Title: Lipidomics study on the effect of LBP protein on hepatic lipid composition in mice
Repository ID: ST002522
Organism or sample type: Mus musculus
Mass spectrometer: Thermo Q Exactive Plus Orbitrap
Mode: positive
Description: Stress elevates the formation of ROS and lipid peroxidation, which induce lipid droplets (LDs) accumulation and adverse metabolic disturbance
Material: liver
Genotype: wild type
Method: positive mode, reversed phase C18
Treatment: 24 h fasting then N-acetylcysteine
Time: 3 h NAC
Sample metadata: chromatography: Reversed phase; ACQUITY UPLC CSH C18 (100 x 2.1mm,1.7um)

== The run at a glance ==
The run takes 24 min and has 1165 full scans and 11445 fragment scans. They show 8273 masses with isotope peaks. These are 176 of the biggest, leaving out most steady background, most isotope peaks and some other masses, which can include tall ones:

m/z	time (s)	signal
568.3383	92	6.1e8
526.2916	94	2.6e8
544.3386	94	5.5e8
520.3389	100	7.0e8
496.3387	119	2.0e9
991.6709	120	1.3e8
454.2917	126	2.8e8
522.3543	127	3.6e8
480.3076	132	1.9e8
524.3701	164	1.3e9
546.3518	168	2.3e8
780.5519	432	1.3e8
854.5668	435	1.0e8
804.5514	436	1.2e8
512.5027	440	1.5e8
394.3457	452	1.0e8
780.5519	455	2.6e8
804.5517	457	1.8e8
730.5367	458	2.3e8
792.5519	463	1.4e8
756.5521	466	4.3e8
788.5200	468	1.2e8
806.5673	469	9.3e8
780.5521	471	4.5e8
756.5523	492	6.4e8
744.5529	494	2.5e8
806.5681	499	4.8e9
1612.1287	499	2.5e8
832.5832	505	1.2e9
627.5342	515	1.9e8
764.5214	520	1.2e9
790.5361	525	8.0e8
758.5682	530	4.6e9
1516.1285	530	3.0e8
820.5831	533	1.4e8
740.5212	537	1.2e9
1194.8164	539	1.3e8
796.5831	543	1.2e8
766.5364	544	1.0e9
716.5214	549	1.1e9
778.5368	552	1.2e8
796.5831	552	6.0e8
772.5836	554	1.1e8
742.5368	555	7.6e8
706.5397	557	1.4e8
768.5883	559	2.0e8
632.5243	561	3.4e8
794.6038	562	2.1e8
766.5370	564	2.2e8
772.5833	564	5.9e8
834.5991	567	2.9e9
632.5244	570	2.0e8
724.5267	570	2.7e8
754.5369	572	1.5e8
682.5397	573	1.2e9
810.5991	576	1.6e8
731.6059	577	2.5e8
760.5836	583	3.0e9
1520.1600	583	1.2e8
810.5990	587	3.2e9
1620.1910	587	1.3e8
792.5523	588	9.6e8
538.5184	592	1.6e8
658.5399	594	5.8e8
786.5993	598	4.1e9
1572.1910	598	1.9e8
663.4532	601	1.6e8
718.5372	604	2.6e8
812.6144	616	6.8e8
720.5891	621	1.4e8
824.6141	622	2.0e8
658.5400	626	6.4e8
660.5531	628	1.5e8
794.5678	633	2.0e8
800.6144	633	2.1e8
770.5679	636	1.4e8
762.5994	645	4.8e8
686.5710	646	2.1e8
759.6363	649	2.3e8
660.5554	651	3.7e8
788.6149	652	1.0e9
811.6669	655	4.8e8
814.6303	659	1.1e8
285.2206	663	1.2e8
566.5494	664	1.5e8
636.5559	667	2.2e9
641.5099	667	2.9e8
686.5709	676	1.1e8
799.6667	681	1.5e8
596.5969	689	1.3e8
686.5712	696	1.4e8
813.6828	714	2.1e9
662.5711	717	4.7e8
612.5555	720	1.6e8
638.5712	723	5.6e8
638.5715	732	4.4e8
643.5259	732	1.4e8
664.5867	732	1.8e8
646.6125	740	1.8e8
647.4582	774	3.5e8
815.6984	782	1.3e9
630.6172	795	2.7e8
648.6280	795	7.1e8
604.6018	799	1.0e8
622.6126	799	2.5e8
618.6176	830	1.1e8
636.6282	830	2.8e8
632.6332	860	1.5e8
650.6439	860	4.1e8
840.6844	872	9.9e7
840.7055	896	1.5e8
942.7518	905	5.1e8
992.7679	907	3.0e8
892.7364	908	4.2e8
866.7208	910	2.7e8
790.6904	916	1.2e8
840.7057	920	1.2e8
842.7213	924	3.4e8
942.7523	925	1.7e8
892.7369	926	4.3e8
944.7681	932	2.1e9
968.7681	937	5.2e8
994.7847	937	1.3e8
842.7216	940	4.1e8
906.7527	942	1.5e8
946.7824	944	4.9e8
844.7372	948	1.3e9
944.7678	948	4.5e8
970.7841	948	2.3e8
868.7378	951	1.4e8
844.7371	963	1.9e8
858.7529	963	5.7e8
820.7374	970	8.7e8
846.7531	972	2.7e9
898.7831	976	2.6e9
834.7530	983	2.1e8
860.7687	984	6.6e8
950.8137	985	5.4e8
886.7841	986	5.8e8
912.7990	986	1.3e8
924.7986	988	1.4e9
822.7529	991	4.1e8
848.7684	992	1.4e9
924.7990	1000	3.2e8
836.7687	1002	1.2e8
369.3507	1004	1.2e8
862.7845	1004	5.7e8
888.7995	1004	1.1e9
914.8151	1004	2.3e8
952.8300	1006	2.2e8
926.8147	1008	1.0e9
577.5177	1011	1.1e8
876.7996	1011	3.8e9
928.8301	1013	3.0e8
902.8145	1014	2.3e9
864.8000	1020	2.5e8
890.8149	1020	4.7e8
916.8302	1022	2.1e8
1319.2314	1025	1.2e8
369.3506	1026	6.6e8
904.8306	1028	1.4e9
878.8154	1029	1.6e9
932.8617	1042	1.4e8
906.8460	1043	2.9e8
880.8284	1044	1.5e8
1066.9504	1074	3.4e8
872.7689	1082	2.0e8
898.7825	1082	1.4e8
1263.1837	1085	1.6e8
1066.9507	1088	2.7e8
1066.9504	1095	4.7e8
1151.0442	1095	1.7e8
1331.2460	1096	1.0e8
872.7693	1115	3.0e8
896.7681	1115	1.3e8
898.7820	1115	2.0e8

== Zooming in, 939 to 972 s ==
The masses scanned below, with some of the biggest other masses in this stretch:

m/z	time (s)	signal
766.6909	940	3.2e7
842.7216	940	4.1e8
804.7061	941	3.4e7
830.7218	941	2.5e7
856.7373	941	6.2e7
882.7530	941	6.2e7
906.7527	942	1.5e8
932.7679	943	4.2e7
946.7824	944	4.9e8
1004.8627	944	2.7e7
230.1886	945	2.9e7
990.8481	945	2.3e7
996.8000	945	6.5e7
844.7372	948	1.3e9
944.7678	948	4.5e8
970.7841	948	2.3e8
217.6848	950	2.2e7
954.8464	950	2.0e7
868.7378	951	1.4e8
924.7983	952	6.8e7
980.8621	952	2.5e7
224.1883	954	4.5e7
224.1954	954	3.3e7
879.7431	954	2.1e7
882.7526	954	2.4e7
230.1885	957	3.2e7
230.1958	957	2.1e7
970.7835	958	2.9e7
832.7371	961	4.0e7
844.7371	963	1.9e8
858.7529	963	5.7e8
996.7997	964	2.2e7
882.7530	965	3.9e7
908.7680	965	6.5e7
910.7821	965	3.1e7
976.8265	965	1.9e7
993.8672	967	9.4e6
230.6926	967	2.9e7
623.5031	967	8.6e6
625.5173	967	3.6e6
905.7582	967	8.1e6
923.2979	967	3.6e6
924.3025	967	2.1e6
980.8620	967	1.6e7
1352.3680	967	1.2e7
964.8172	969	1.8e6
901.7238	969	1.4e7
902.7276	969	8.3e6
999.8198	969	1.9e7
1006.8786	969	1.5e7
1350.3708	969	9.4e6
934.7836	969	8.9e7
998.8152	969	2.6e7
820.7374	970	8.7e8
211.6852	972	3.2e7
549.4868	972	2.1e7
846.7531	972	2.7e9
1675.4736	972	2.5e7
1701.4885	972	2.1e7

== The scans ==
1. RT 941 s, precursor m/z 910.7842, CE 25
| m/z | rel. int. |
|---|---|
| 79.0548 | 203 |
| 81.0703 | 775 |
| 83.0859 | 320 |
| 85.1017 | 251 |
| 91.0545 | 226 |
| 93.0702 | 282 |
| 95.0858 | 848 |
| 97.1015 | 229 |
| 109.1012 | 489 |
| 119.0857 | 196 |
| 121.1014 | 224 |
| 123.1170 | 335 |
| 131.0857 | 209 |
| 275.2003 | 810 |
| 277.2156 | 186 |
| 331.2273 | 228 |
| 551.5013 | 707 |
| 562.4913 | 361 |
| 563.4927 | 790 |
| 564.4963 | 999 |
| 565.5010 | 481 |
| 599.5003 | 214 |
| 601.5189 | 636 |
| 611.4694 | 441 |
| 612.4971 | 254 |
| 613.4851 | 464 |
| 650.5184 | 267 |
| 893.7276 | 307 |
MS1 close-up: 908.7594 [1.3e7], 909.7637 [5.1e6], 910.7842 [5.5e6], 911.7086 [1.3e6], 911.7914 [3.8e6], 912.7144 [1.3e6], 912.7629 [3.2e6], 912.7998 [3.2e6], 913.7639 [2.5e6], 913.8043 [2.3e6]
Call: Best ion formula, uncertain: C58H104NO6+. This spectrum alone may not be enough to confirm it. Estimated probability 0.78.
Peaks: 613.4851 = C39H65O5+; 612.4971 = C39H66NO4+; 611.4694 = C39H63O5+; 601.5189 = C39H69O4+; 563.4927 = C35H65NO4+•; 331.2273 = C21H31O3+; 277.2156 = C18H29O2+; 275.2003 = C18H27O2+; 131.0857 = C10H11+; 123.1170 = C9H15+; 121.1014 = C9H13+; 119.0857 = C9H11+; 109.1012 = C8H13+; 97.1015 = C7H13+; 95.0858 = C7H11+; 93.0702 = C7H9+; 91.0545 = C7H7+; 85.1017 = C6H13+; 83.0859 = C6H11+; 81.0703 = C6H9+; 79.0548 = C6H7+

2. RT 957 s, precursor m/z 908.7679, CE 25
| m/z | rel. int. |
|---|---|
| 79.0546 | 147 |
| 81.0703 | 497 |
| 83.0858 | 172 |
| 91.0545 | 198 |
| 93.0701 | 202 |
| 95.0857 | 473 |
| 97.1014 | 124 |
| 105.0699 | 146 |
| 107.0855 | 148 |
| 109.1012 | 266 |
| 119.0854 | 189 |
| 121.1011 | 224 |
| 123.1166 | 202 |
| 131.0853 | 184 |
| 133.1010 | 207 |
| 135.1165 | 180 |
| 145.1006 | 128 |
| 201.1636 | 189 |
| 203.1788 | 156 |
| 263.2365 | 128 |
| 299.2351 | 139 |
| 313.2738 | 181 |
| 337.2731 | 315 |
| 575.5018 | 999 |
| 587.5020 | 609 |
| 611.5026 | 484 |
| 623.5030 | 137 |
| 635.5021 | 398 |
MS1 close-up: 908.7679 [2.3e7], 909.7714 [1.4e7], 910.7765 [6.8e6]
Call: Lipid: TG 55:7 (C58H98O6, [M+NH4]+). Only the total of carbons and double bonds is known.
Peaks: 635.5021 = C42H67O4+; 623.5030 = C41H67O4+; 611.5026 = C40H67O4+; 587.5020 = C38H67O4+; 337.2731 = C21H37O3+; 313.2738 = C19H37O3+; 263.2365 = C18H31O+; 201.1636 = C15H21+; 145.1006 = C11H13+; 135.1165 = C10H15+; 133.1010 = C10H13+; 131.0853 = C10H11+; 123.1166 = C9H15+; 121.1011 = C9H13+; 119.0854 = C9H11+; 109.1012 = C8H13+; 107.0855 = C8H11+; 105.0699 = C8H9+; 97.1014 = C7H13+; 95.0857 = C7H11+; 93.0701 = C7H9+; 91.0545 = C7H7+; 83.0858 = C6H11+; 81.0703 = C6H9+; 79.0546 = C6H7+

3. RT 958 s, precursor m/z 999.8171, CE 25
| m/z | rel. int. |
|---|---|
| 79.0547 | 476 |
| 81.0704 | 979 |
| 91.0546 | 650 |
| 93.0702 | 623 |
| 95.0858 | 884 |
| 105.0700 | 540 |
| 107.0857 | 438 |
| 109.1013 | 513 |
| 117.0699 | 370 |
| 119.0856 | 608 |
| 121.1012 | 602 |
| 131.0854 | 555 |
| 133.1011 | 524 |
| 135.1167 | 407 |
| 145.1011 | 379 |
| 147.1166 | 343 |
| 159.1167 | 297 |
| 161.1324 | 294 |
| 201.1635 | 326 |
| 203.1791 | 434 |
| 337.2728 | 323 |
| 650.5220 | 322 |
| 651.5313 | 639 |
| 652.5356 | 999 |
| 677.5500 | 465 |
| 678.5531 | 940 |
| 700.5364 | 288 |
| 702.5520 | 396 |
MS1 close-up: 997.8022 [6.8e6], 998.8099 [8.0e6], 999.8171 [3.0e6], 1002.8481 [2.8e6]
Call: The ion is C65H108NO6+. Estimated probability 0.96. Likely class: Glycerolipids. What was isolated is the M+1 isotope of that ion.

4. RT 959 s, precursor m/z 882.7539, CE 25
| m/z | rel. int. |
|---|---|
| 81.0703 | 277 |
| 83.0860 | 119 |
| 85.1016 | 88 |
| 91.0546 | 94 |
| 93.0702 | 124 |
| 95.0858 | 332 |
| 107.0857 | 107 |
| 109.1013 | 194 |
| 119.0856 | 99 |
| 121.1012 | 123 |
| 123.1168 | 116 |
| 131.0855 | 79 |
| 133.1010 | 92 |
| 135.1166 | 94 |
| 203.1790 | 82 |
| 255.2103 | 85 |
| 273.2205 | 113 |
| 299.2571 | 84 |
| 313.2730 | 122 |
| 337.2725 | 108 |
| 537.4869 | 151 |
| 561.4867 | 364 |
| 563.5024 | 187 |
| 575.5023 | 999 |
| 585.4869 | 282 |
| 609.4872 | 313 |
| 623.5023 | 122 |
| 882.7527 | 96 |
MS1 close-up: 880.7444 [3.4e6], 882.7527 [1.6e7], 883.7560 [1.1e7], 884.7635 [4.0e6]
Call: Level 3: TG 53:6 | C56H96O6 | [M+NH4]+.
Peaks: 882.7527 = C56H100NO6+ (precursor); 623.5023 = C41H67O4+; 609.4872 = C40H65O4+; 585.4869 = C38H65O4+; 575.5023 = C37H67O4+; 563.5024 = C36H67O4+; 561.4867 = C36H65O4+; 537.4869 = C34H65O4+; 313.2730 = C19H37O3+; 255.2103 = C19H27+; 203.1790 = C15H23+; 135.1166 = C10H15+; 133.1010 = C10H13+; 131.0855 = C10H11+; 123.1168 = C9H15+; 121.1012 = C9H13+; 119.0856 = C9H11+; 109.1013 = C8H13+; 107.0857 = C8H11+; 95.0858 = C7H11+; 93.0702 = C7H9+; 91.0546 = C7H7+; 85.1016 = C6H13+; 83.0860 = C6H11+; 81.0703 = C6H9+

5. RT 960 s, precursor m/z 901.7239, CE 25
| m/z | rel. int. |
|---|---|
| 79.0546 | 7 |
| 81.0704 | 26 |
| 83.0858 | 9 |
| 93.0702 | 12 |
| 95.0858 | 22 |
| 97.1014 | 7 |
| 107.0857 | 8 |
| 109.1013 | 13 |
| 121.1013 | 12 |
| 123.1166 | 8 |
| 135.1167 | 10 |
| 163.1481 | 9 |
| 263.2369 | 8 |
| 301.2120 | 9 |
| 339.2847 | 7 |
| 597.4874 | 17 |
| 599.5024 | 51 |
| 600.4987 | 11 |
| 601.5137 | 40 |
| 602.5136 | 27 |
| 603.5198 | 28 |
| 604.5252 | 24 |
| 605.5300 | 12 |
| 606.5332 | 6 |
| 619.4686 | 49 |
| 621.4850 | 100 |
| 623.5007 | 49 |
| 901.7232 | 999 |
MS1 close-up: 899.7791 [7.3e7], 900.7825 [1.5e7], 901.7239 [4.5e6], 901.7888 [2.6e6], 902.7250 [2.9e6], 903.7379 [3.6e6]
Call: C57H98NaO6+; most likely C57H98O6 as [M+Na]+. No structure assigned. Estimated probability 0.93.
Peaks: 901.7232 = C57H98NaO6+ (precursor); 623.5007 = C39H68NaO4+; 621.4850 = C39H66NaO4+; 619.4686 = C39H64NaO4+; 604.5252 = C42H68O2+•; 263.2369 = C18H31O+; 163.1481 = C12H19+; 135.1167 = C10H15+; 123.1166 = C9H15+; 121.1013 = C9H13+; 109.1013 = C8H13+; 107.0857 = C8H11+; 97.1014 = C7H13+; 95.0858 = C7H11+; 93.0702 = C7H9+; 83.0858 = C6H11+; 81.0704 = C6H9+; 79.0546 = C6H7+

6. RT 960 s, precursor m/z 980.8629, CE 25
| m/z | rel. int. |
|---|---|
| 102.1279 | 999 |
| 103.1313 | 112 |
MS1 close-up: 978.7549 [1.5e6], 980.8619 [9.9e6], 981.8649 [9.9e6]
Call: Best ion formula, uncertain: C63H114NO6+. Estimated probability 0.57.

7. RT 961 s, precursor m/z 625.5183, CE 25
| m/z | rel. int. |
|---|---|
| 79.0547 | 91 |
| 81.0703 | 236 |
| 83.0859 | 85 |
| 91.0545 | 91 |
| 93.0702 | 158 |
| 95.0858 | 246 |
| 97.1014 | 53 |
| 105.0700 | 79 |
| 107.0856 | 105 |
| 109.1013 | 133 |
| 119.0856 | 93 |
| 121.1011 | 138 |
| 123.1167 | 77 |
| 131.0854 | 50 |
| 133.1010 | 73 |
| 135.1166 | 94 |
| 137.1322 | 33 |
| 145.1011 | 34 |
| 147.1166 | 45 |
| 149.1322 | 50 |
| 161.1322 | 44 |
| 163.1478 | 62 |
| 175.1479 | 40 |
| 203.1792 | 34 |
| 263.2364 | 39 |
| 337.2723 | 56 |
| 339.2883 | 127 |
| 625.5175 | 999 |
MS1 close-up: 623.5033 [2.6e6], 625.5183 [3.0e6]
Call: The ion is C41H69O4+. Estimated probability 0.94.
Peaks: 625.5175 = C41H69O4+ (precursor); 263.2364 = C18H31O+; 203.1792 = C15H23+; 175.1479 = C13H19+; 163.1478 = C12H19+; 161.1322 = C12H17+; 149.1322 = C11H17+; 147.1166 = C11H15+; 145.1011 = C11H13+; 137.1322 = C10H17+; 135.1166 = C10H15+; 133.1010 = C10H13+; 131.0854 = C10H11+; 123.1167 = C9H15+; 121.1011 = C9H13+; 119.0856 = C9H11+; 109.1013 = C8H13+; 107.0856 = C8H11+; 105.0700 = C8H9+; 97.1014 = C7H13+; 95.0858 = C7H11+; 93.0702 = C7H9+; 91.0545 = C7H7+; 83.0859 = C6H11+; 81.0703 = C6H9+; 79.0547 = C6H7+

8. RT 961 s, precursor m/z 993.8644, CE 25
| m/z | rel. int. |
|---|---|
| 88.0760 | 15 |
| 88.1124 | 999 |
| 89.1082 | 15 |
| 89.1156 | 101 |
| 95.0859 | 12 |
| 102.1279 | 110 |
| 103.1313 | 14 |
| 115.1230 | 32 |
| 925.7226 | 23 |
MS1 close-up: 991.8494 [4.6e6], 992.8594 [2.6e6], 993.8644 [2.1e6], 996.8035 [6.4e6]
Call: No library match. No confident formula. By mass alone: 102.1279 C6H16N+, 88.1124 C5H14N+.

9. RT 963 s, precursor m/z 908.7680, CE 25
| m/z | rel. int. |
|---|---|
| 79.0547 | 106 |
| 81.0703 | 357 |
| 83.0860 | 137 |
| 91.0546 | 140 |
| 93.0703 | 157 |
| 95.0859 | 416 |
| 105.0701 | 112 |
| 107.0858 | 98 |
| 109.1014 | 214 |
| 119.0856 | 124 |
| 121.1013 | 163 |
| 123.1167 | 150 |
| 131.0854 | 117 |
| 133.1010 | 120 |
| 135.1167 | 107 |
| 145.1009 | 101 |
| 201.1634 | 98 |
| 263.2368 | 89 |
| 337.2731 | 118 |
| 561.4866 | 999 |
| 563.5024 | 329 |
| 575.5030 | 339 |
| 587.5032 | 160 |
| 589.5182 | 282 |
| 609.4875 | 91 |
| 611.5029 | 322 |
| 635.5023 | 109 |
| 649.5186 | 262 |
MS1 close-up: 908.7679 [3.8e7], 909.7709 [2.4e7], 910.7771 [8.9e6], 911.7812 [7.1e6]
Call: Level 3: TG 55:7 | C58H98O6 | [M+NH4]+. Only the total of carbons and double bonds is known.
Peaks: 649.5186 = C43H69O4+; 635.5023 = C42H67O4+; 611.5029 = C40H67O4+; 609.4875 = C40H65O4+; 589.5182 = C38H69O4+; 587.5032 = C38H67O4+; 575.5030 = C37H67O4+; 563.5024 = C36H67O4+; 561.4866 = C36H65O4+; 337.2731 = C21H37O3+; 263.2368 = C18H31O+; 201.1634 = C15H21+; 145.1009 = C11H13+; 135.1167 = C10H15+; 133.1010 = C10H13+; 131.0854 = C10H11+; 123.1167 = C9H15+; 121.1013 = C9H13+; 119.0856 = C9H11+; 109.1014 = C8H13+; 107.0858 = C8H11+; 105.0701 = C8H9+; 95.0859 = C7H11+; 93.0703 = C7H9+; 91.0546 = C7H7+; 83.0860 = C6H11+; 81.0703 = C6H9+; 79.0547 = C6H7+

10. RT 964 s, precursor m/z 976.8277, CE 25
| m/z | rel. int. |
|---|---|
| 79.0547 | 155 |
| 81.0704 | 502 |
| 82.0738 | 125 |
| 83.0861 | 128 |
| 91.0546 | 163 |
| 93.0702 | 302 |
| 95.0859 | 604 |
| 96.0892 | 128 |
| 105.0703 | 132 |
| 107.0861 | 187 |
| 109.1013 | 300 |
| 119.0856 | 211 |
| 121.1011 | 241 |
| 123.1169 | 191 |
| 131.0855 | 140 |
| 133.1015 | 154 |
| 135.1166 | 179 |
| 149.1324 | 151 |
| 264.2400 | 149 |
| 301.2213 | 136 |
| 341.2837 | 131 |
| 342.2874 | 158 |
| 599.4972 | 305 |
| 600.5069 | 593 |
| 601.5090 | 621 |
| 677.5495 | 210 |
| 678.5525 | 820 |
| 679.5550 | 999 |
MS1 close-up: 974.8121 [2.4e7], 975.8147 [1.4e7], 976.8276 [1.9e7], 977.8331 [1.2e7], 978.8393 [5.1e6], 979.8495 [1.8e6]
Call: Best ion formula, uncertain: C61H111NNaO6+. Another ion of the same compound would help confirm this. Estimated probability 0.74.
Peaks: 679.5550 = C42H74NNaO4+•; 677.5495 = C43H74NaO4+; 601.5090 = C38H67NO4+•; 149.1324 = C11H17+; 135.1166 = C10H15+; 133.1015 = C10H13+; 131.0855 = C10H11+; 123.1169 = C9H15+; 121.1011 = C9H13+; 119.0856 = C9H11+; 109.1013 = C8H13+; 107.0861 = C8H11+; 105.0703 = C8H9+; 95.0859 = C7H11+; 93.0702 = C7H9+; 91.0546 = C7H7+; 83.0861 = C6H11+; 81.0704 = C6H9+; 79.0547 = C6H7+

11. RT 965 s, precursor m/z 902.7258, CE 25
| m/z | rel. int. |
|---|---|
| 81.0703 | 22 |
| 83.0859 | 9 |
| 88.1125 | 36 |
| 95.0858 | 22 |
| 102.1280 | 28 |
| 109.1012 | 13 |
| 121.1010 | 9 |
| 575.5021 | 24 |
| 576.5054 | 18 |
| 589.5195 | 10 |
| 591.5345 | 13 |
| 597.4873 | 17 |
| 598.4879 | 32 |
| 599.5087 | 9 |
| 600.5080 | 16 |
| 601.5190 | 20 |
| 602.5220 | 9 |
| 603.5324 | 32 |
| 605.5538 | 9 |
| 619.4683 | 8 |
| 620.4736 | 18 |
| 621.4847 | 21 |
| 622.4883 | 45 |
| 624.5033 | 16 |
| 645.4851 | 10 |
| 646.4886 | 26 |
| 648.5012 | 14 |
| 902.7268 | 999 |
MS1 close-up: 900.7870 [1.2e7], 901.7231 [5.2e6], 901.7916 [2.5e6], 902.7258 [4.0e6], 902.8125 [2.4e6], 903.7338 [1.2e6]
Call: The ion is C57H98NaO6+. Estimated probability 0.94. Likely class: Glycerolipids. What was isolated is the M+1 isotope of that ion.

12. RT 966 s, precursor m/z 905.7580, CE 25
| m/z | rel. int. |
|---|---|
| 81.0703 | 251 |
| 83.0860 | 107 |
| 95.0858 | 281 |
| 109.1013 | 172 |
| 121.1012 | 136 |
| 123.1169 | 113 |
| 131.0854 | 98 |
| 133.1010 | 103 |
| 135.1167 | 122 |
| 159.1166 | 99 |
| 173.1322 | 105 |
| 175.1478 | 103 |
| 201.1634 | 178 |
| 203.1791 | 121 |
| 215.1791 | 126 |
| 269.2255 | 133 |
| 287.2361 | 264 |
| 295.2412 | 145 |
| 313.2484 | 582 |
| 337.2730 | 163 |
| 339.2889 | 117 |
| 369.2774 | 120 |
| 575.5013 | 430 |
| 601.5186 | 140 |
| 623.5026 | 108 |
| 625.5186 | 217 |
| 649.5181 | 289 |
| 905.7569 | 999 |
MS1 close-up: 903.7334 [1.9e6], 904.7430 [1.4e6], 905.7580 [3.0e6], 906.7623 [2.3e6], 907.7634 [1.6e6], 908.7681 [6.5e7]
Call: Best ion formula, uncertain: C59H101O6+. Estimated probability 0.88.
Peaks: 905.7569 = C59H101O6+ (precursor); 649.5181 = C43H69O4+; 625.5186 = C41H69O4+; 623.5026 = C41H67O4+; 601.5186 = C39H69O4+; 339.2889 = C21H39O3+; 337.2730 = C21H37O3+; 215.1791 = C16H23+; 203.1791 = C15H23+; 201.1634 = C15H21+; 175.1478 = C13H19+; 173.1322 = C13H17+; 159.1166 = C12H15+; 135.1167 = C10H15+; 133.1010 = C10H13+; 131.0854 = C10H11+; 123.1169 = C9H15+; 121.1012 = C9H13+; 109.1013 = C8H13+; 95.0858 = C7H11+; 83.0860 = C6H11+; 81.0703 = C6H9+

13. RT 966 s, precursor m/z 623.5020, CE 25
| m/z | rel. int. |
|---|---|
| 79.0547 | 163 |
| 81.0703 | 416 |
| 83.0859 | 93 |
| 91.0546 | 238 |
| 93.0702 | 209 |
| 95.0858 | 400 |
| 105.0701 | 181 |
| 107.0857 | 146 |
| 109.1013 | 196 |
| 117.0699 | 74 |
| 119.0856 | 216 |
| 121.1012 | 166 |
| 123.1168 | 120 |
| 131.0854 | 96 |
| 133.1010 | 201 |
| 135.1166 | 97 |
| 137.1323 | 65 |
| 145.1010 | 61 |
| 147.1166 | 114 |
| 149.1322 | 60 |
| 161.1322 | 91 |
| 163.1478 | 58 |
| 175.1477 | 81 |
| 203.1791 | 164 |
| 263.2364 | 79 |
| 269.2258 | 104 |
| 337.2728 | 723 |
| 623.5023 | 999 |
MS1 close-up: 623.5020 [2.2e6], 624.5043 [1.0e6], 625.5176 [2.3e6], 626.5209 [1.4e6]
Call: The ion is C41H67O4+. Estimated probability 0.97.
Peaks: 623.5023 = C41H67O4+ (precursor); 269.2258 = C20H29+; 263.2364 = C18H31O+; 203.1791 = C15H23+; 175.1477 = C13H19+; 163.1478 = C12H19+; 161.1322 = C12H17+; 149.1322 = C11H17+; 147.1166 = C11H15+; 145.1010 = C11H13+; 137.1323 = C10H17+; 135.1166 = C10H15+; 133.1010 = C10H13+; 131.0854 = C10H11+; 123.1168 = C9H15+; 121.1012 = C9H13+; 119.0856 = C9H11+; 117.0699 = C9H9+; 109.1013 = C8H13+; 107.0857 = C8H11+; 105.0701 = C8H9+; 95.0858 = C7H11+; 93.0702 = C7H9+; 91.0546 = C7H7+; 83.0859 = C6H11+; 81.0703 = C6H9+; 79.0547 = C6H7+

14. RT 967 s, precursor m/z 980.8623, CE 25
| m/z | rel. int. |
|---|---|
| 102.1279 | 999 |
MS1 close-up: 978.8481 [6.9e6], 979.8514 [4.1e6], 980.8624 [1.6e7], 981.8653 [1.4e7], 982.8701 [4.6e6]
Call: Best ion formula, uncertain: C63H114NO6+. A better scan would help confirm this. Estimated probability 0.77.

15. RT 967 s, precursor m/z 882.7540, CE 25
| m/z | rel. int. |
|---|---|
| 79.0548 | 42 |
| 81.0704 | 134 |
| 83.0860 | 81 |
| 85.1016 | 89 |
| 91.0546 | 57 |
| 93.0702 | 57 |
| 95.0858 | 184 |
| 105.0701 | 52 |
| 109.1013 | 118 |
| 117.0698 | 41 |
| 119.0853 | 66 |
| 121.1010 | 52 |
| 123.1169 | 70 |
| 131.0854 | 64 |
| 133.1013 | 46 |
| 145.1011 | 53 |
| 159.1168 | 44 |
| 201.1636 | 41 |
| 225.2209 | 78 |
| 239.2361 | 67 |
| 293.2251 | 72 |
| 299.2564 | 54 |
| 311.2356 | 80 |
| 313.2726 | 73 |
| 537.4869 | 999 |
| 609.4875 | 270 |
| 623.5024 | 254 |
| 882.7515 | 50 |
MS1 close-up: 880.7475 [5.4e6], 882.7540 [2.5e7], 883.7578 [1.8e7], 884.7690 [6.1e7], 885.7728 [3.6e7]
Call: triacylglycerol; TG 53:6; C56H96O6; [M+NH4]+.
Peaks: 882.7515 = C56H100NO6+ (precursor); 623.5024 = C41H67O4+; 609.4875 = C40H65O4+; 537.4869 = C34H65O4+; 225.2209 = C15H29O+; 201.1636 = C15H21+; 159.1168 = C12H15+; 145.1011 = C11H13+; 133.1013 = C10H13+; 131.0854 = C10H11+; 123.1169 = C9H15+; 121.1010 = C9H13+; 119.0853 = C9H11+; 117.0698 = C9H9+; 109.1013 = C8H13+; 105.0701 = C8H9+; 95.0858 = C7H11+; 93.0702 = C7H9+; 91.0546 = C7H7+; 85.1016 = C6H13+; 83.0860 = C6H11+; 81.0704 = C6H9+; 79.0548 = C6H7+

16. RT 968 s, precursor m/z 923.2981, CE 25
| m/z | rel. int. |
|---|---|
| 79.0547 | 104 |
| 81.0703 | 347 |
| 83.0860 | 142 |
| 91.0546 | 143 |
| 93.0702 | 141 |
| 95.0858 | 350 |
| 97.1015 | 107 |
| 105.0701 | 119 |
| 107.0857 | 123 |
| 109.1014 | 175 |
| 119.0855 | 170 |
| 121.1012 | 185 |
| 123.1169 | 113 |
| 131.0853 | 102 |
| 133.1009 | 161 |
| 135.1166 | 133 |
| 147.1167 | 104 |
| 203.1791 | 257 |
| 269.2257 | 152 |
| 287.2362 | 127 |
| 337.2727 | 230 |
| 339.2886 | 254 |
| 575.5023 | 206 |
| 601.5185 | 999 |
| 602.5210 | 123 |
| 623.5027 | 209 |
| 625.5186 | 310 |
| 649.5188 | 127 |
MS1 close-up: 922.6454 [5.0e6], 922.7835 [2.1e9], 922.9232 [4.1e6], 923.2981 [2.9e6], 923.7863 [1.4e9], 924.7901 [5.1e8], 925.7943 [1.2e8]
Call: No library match. No confident formula. By mass alone: 147.1167 C11H15+, 135.1166 C10H15+, 133.1009 C10H13+, 131.0853 C10H11+, 123.1169 C9H15+, 121.1012 C9H13+, 119.0855 C9H11+, 109.1014 C8H13+, 107.0857 C8H11+, 105.0701 C8H9+, 97.1015 C7H13+, 95.0858 C7H11+, 93.0702 C7H9+, 91.0546 C7H7+, 83.0860 C6H11+, 81.0703 C6H9+, 79.0547 C6H7+. The spectrum may be mixed.

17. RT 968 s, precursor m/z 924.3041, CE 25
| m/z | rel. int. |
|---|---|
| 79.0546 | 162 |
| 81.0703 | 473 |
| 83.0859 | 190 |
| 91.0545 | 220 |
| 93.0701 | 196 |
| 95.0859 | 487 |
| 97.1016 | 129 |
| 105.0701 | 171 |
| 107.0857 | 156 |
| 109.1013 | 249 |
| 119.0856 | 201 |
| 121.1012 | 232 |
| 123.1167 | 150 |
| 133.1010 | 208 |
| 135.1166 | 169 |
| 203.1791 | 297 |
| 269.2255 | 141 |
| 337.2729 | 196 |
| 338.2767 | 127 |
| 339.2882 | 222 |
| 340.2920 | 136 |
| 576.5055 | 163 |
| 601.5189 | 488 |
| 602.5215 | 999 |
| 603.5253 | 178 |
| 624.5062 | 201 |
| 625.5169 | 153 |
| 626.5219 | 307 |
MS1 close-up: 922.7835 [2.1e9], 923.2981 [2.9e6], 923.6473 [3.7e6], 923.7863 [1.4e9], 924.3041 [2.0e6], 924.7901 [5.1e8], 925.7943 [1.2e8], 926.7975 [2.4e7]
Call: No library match. No confident formula. By mass alone: 135.1166 C10H15+, 133.1010 C10H13+, 123.1167 C9H15+, 121.1012 C9H13+, 119.0856 C9H11+, 109.1013 C8H13+, 107.0857 C8H11+, 105.0701 C8H9+, 97.1016 C7H13+, 95.0859 C7H11+, 93.0701 C7H9+, 91.0545 C7H7+, 83.0859 C6H11+, 81.0703 C6H9+, 79.0546 C6H7+. Often a marker: 91.0545 (benzyl or tropylium); isomers are possible. The spectrum may be mixed.

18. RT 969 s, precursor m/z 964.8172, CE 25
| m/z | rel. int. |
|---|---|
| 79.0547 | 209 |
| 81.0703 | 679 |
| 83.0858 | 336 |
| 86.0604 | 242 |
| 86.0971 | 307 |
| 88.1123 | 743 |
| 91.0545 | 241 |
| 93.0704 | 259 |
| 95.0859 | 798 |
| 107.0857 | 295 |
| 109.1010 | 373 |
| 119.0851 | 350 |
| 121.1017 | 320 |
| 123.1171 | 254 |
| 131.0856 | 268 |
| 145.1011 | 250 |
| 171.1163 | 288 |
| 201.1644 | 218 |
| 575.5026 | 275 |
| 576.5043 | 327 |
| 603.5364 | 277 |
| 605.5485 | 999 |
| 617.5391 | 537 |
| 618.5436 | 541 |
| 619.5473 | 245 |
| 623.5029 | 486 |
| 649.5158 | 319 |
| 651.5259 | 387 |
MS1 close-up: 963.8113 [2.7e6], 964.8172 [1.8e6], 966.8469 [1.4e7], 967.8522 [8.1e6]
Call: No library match. No confident formula. By mass alone: 145.1011 C11H13+, 131.0856 C10H11+, 123.1171 C9H15+, 121.1017 C9H13+, 119.0851 C9H11+, 109.1010 C8H13+, 107.0857 C8H11+, 95.0859 C7H11+, 93.0704 C7H9+, 91.0545 C7H7+, 88.1123 C5H14N+, 86.0971 C5H12N+, 86.0604 C4H8NO+, 83.0858 C6H11+, 81.0703 C6H9+, 79.0547 C6H7+. Often a marker: 91.0545 (benzyl or tropylium), 86.0971 (leucine or isoleucine immonium); isomers are possible.

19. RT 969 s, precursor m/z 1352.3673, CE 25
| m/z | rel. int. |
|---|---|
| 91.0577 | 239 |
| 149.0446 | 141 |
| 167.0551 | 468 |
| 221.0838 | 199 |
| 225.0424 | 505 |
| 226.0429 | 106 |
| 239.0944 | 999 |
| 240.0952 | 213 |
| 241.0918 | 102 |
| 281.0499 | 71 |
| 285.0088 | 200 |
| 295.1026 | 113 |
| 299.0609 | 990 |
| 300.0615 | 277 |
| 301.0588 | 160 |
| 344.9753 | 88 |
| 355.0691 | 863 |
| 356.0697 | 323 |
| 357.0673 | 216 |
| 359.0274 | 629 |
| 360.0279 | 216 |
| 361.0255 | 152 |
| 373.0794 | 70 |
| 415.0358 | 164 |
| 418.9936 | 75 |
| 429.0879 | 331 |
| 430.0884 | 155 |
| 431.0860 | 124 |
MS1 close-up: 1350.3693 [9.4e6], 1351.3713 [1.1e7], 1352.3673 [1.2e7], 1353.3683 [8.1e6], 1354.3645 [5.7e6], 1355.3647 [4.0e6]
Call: Reads as siloxane background ion. Estimated probability 0.95.

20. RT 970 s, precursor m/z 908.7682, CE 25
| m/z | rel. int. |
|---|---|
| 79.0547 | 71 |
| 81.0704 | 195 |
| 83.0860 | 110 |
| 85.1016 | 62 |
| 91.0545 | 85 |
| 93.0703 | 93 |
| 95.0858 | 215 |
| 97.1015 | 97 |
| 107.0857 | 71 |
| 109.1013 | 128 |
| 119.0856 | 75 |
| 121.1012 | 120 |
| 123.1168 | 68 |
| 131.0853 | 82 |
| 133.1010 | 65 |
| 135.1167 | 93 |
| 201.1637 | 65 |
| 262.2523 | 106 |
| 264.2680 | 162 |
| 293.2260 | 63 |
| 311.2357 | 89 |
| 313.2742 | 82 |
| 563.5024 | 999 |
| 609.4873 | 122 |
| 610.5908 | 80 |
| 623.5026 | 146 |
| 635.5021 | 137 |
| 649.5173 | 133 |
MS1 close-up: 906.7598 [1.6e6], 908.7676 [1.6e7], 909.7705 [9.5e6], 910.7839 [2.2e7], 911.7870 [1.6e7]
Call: Level 3: TG 55:7 | C58H98O6 | [M+NH4]+. Sum composition; the individual chains are not resolved.
Peaks: 635.5021 = C42H67O4+; 623.5026 = C41H67O4+; 609.4873 = C40H65O4+; 563.5024 = C36H67O4+; 313.2742 = C19H37O3+; 293.2260 = C22H29+; 264.2680 = C18H34N+; 262.2523 = C18H32N+; 201.1637 = C15H21+; 135.1167 = C10H15+; 133.1010 = C10H13+; 131.0853 = C10H11+; 123.1168 = C9H15+; 121.1012 = C9H13+; 119.0856 = C9H11+; 109.1013 = C8H13+; 107.0857 = C8H11+; 97.1015 = C7H13+; 95.0858 = C7H11+; 93.0703 = C7H9+; 91.0545 = C7H7+; 85.1016 = C6H13+; 83.0860 = C6H11+; 81.0704 = C6H9+; 79.0547 = C6H7+

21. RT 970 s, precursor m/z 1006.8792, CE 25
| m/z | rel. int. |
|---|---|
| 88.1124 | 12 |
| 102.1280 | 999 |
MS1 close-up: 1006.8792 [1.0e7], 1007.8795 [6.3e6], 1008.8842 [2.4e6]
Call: Best ion formula, uncertain: C65H116NO6+. A better scan would help confirm this. Estimated probability 0.80.

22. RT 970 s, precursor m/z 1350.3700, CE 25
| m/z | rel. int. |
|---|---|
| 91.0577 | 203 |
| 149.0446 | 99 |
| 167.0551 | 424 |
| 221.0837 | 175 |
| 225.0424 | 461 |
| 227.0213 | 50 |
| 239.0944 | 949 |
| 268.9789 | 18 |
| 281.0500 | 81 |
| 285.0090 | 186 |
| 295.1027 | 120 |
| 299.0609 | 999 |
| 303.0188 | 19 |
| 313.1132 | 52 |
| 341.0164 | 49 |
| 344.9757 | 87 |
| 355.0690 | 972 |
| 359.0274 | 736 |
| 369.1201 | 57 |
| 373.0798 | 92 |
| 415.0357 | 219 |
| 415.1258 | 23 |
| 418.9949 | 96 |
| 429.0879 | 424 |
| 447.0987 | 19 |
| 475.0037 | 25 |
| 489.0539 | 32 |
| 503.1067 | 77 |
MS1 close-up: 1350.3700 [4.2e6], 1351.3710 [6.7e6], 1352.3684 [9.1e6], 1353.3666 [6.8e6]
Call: Reads as siloxane background ion. Estimated probability 0.95.

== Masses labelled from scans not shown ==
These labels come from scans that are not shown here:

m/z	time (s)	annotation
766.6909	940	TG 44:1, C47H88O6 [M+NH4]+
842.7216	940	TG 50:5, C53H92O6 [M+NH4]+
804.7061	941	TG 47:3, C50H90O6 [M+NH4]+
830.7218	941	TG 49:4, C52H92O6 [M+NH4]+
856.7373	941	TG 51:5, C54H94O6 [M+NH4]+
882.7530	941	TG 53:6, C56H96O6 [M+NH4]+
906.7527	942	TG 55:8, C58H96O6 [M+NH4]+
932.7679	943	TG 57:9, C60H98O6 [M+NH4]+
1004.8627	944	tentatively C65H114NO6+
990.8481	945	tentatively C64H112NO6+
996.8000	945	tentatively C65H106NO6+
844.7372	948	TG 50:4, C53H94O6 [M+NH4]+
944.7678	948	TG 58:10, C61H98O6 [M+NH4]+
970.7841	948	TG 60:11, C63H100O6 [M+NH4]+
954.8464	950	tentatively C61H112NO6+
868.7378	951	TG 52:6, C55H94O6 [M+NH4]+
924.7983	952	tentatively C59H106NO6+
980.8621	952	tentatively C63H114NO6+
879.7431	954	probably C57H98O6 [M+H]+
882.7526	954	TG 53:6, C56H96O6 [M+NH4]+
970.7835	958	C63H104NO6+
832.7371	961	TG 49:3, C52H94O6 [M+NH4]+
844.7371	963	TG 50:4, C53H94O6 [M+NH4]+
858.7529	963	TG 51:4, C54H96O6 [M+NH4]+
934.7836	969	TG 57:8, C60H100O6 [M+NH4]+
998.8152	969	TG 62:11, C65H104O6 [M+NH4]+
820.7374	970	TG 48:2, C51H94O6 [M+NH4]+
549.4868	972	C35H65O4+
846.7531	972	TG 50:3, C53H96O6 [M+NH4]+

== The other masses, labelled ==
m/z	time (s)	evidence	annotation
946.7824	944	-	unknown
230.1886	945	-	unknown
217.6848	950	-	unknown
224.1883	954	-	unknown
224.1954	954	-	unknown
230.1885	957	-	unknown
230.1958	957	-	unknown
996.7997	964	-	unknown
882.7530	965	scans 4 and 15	TG 53:6, C56H96O6 [M+NH4]+
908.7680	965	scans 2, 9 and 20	TG 55:7, C58H98O6 [M+NH4]+
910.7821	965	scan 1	tentatively C58H104NO6+
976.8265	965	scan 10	tentatively C61H111NNaO6+
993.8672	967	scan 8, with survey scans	probably an isotope peak of 992.8640
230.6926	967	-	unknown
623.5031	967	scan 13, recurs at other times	C41H67O4+ (perhaps background, or a peak's tail)
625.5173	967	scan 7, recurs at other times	C41H69O4+ (perhaps background, or a peak's tail)
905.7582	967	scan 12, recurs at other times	tentatively C59H101O6+ (perhaps background, or a peak's tail)
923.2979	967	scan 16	unknown
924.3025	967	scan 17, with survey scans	probably an isotope peak of 923.2979
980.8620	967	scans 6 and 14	tentatively C63H114NO6+
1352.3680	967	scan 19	probably a siloxane background ion
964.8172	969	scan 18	unknown
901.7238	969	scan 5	probably C57H98O6 [M+Na]+
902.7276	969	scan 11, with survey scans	probably an isotope peak of 901.7238
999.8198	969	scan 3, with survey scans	probably an isotope peak of 998.8152
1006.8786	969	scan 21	tentatively C65H116NO6+
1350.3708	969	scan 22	probably a siloxane background ion
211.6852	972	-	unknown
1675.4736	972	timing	probably [2M+NH4]+ of the molecule that gives 846.7531 (TG 50:3)
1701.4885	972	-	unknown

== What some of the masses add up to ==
- At 972 s, 2 masses probably come from one molecule, TG 50:3 (C53H96O6): 846.7531 [M+NH4]+ and 1675.4736 [2M+NH4]+.